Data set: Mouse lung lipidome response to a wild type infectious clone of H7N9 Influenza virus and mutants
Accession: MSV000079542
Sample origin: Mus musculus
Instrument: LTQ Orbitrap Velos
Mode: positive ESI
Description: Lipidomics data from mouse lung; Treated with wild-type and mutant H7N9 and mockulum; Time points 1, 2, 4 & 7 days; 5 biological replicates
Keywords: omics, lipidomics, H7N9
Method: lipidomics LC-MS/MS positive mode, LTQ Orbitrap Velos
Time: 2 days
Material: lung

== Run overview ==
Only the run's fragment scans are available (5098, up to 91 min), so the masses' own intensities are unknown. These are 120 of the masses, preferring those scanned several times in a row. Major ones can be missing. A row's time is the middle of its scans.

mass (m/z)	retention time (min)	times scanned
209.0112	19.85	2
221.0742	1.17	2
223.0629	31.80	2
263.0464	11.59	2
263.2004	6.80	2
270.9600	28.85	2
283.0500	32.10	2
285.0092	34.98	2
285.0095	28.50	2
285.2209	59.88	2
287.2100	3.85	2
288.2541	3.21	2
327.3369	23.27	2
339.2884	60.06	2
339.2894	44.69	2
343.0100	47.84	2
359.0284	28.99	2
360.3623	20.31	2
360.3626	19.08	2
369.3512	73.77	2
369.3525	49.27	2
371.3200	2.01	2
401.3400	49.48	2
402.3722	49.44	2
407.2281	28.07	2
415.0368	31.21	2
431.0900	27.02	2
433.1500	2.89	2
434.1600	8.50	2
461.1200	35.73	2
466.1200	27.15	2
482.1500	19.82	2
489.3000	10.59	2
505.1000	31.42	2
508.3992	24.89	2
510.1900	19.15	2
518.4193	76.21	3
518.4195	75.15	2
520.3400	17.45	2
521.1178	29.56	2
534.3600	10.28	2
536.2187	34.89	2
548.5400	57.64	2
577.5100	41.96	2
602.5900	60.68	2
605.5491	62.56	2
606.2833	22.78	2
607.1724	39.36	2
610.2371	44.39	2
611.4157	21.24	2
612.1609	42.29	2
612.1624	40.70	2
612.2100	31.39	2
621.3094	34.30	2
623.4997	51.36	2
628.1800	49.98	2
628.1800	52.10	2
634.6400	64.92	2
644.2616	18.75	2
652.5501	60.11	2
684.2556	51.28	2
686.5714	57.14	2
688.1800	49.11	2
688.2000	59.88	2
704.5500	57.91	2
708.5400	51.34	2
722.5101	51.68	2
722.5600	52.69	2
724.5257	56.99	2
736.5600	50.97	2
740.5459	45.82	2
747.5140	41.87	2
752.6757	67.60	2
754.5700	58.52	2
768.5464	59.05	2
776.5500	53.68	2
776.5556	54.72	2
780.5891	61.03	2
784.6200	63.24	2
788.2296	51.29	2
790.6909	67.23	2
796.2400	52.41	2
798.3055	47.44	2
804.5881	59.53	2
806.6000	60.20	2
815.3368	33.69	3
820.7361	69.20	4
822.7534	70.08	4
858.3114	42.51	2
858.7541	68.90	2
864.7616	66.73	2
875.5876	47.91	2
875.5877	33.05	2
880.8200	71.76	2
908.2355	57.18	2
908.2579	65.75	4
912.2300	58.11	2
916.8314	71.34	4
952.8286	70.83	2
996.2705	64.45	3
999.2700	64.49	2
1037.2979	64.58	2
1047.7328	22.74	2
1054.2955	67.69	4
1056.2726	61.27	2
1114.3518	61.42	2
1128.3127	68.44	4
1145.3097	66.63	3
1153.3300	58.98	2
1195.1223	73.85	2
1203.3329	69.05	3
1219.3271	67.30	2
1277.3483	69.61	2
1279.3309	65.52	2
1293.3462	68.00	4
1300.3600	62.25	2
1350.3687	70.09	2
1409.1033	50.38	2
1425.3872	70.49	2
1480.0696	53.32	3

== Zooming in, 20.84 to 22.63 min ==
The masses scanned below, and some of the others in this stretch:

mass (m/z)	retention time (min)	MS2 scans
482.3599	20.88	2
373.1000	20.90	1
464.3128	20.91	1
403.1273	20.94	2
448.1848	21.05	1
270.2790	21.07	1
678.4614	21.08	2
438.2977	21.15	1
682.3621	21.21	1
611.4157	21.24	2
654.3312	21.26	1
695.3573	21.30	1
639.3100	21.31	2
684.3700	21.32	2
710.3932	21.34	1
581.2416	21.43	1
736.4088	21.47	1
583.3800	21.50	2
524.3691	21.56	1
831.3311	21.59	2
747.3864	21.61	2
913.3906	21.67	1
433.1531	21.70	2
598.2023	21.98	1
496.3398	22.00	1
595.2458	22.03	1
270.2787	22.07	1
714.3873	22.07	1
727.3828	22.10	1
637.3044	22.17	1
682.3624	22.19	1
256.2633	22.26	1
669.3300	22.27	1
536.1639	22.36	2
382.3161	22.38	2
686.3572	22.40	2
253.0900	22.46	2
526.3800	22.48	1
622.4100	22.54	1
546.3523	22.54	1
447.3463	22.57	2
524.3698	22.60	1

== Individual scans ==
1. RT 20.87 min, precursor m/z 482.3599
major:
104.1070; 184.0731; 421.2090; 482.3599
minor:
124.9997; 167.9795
Assigned ions: 184.0731 C5H15NO4P+, 104.1070 C5H14NO+. Probably LPC O-16:0, C24H52NO6P, as [M+H]+. Confidence 0.77.

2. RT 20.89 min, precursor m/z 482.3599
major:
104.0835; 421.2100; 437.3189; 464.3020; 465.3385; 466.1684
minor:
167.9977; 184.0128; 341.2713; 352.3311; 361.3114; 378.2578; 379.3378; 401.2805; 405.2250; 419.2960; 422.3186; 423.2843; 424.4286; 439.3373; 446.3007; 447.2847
Composition C24H53NO6P+; not identified further. A better scan would help confirm this. Some main peaks are unassigned, so the spectrum may be mixed.

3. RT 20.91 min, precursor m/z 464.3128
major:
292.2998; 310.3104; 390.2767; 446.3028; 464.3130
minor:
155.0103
Assigned product ions: 446.3028 C23H45NO5P+, 310.3104 C20H40NO+, 292.2998 C20H38N+. [M+H]+ of LPE O-18:2, C23H46NO6P. Confidence 0.95.

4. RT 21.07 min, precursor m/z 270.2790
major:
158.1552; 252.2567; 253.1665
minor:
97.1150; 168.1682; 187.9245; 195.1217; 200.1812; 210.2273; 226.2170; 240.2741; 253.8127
Best ion formula, uncertain: C17H36NO+.

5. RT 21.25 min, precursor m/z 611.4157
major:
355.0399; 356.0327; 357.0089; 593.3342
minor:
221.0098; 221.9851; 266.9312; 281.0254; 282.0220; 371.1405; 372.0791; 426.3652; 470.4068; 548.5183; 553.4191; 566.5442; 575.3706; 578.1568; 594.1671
Reads as siloxane background ion. A better scan would help confirm this. Confidence 0.93.

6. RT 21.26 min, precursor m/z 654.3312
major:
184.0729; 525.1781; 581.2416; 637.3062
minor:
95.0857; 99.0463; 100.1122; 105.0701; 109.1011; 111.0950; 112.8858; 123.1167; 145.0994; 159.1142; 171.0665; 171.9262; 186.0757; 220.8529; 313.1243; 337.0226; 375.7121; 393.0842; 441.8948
Precursor loses NH3 to 637.3062. Best ion formula, uncertain: C33H54NO8P2+. Confidence 0.58.

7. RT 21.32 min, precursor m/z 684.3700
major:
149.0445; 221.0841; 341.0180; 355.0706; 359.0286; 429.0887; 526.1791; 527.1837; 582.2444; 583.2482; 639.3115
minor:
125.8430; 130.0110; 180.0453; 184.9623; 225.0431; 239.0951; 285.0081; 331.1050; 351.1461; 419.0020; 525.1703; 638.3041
Reads as siloxane background ion. Confidence 0.95.

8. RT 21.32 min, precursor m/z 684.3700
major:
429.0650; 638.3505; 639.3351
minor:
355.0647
Reads as siloxane background ion. A better scan would help confirm this. Confidence 0.93.

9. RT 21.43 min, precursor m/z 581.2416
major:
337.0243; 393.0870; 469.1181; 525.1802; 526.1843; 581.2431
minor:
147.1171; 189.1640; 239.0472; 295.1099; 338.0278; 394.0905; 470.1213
Precursor loses C4H8 to 525.1802. Fragments with one fitting formula: 147.1171 C11H15+. No confident formula. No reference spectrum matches.

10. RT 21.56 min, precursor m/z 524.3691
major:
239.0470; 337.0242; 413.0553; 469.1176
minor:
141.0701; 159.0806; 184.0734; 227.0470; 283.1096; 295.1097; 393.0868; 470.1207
Fragments: 227.0470 C10H12O4P+, 184.0734 C5H15NO4P+, 141.0701 C11H9+. Composition C26H55NO7P+; not identified further. Some main peaks are unassigned, so the spectrum may be mixed.

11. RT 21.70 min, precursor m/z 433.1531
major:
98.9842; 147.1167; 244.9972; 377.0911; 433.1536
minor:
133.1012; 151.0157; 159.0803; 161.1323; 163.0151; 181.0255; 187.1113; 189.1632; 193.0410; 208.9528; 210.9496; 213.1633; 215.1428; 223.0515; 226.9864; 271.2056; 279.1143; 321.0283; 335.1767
Precursor loses C4H8 to 377.0911. Fragments with one fitting formula: 147.1167 C11H15+. Ranked ion formulas (unconfirmed): C24H27NaO4P+, score 0.16. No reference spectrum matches.

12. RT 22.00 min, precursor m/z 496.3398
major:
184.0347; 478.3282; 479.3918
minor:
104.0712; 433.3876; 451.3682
Best ion formula, uncertain: C24H51NO7P+. A better scan would help confirm this. Confidence 0.69.

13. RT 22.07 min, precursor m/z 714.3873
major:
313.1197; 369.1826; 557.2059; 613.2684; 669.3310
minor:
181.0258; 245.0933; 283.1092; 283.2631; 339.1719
Precursor loses C2H7N to 669.3310. Ranked ion formulas (unconfirmed): C30H61NNaO16+, score 0.16. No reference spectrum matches.

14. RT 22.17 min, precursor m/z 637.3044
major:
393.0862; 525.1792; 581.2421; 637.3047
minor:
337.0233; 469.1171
Precursor loses C4H8 to 581.2421. Best ion formula, uncertain: C33H51O8P2+. A better scan would help confirm this. Confidence 0.74.

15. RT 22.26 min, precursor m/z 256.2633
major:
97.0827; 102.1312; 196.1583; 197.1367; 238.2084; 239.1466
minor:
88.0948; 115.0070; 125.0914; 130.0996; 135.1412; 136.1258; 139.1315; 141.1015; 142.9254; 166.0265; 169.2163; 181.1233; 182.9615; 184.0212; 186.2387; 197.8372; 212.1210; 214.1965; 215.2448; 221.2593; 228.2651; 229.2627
Best ion formula, uncertain: C16H34NO+. Some main peaks are unassigned, so the spectrum may be mixed.

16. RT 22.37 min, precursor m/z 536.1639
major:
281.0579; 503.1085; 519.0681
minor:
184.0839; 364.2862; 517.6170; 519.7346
Reads as siloxane background ion. A better scan would help confirm this. Confidence 0.93.

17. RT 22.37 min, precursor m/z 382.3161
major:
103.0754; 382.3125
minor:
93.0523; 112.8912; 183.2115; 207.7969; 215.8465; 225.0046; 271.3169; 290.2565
Fragments with one fitting formula: 103.0754 C5H11O2+. No confident formula. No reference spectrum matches.

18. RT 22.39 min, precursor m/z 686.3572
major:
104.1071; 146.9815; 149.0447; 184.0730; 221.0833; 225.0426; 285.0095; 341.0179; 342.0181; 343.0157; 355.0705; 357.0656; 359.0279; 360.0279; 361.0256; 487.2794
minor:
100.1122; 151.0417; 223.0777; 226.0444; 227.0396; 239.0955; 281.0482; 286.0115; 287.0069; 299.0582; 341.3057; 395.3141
Fragments with one fitting formula: 104.1071 C5H14NO+, 100.1122 C6H14N+. No confident formula. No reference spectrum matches.

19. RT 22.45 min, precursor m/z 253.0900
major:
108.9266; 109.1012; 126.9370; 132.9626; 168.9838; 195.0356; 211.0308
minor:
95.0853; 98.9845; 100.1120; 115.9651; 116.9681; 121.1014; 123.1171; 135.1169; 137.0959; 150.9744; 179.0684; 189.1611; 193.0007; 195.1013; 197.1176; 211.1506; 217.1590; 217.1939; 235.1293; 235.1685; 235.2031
Fragments with one fitting formula: 109.1012 C8H13+. No confident formula. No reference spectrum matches.

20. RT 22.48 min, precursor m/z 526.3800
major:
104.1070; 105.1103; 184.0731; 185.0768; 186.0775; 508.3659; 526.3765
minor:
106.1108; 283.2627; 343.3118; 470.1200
Best ion formula, uncertain: C26H55NO7P+. What was isolated is the M+2 isotope of that ion. Confidence 0.70.

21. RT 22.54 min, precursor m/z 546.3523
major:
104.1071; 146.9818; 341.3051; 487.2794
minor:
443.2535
Assigned ions: 487.2794 C23H45NaO7P+, 146.9818 C2H5NaO4P+, 104.1071 C5H14NO+. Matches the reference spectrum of LPC 18:0: C26H54NO7P, ion [M+Na]+. Compound class: lysophosphatidylcholine.

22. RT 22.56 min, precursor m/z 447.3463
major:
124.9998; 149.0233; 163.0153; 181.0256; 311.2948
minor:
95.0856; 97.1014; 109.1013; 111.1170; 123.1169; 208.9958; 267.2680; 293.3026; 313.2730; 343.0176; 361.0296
Best ion formula, uncertain: C28H47O4+. A better scan would help confirm this. Some main peaks are unassigned, so the spectrum may be mixed.

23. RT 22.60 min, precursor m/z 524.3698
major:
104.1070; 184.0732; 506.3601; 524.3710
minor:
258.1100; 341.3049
Appears at about the same time as scan 21, and the two masses fit one molecule, C26H54NO7P, as [M+Na]+ there and [M+H]+ here. Peaks explained: 506.3601 C26H53NO6P+, 184.0732 C5H15NO4P+, 104.1070 C5H14NO+. Lipid: LPC 18:0 (C26H54NO7P, [M+H]+).

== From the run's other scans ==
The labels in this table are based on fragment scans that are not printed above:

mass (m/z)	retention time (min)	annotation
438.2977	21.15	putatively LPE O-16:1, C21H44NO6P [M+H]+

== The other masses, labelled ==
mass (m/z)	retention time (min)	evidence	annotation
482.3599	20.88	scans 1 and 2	likely LPC O-16:0, C24H52NO6P [M+H]+
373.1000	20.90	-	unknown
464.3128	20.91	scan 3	LPE O-18:2, C23H46NO6P [M+H]+
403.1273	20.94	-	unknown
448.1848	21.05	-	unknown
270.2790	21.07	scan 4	tentatively C17H36NO+
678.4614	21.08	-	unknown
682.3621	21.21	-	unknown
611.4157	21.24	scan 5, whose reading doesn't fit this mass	unknown
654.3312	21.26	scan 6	tentatively C33H54NO8P2+
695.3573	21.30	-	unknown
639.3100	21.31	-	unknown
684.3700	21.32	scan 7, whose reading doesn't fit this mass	unknown
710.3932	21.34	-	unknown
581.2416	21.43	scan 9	unknown
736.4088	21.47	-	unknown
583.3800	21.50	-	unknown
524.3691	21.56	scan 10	probably C26H55NO7P+ (the spectrum may be mixed)
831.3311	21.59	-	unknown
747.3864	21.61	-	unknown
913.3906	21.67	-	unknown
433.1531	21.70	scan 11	unknown
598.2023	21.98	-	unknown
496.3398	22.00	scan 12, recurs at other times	tentatively C24H51NO7P+ (perhaps background, or a peak's tail)
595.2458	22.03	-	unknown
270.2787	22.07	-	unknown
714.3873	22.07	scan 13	unknown
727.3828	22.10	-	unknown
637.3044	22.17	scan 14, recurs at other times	tentatively C33H51O8P2+ (perhaps background, or a peak's tail)
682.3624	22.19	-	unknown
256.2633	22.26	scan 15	tentatively C16H34NO+ (the spectrum may be mixed)
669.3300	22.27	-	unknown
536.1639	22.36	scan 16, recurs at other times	probably a siloxane background ion (perhaps background, or a peak's tail)
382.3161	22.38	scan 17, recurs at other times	unknown (perhaps background, or a peak's tail)
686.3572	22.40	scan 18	unknown
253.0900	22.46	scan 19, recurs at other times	unknown (perhaps background, or a peak's tail)
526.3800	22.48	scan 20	perhaps an isotope peak of C26H55NO7P+
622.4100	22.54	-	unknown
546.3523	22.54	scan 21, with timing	probably [M+Na]+ of the molecule that gives 524.3698 (LPC 18:0)
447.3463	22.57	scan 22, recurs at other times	tentatively C28H47O4+ (the spectrum may be mixed) (perhaps background, or a peak's tail)
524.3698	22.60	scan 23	LPC 18:0, C26H54NO7P [M+H]+

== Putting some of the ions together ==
- At 22.60 min, 2 masses probably come from one molecule, LPC 18:0 (C26H54NO7P): 524.3698 [M+H]+ and 546.3523 [M+Na]+.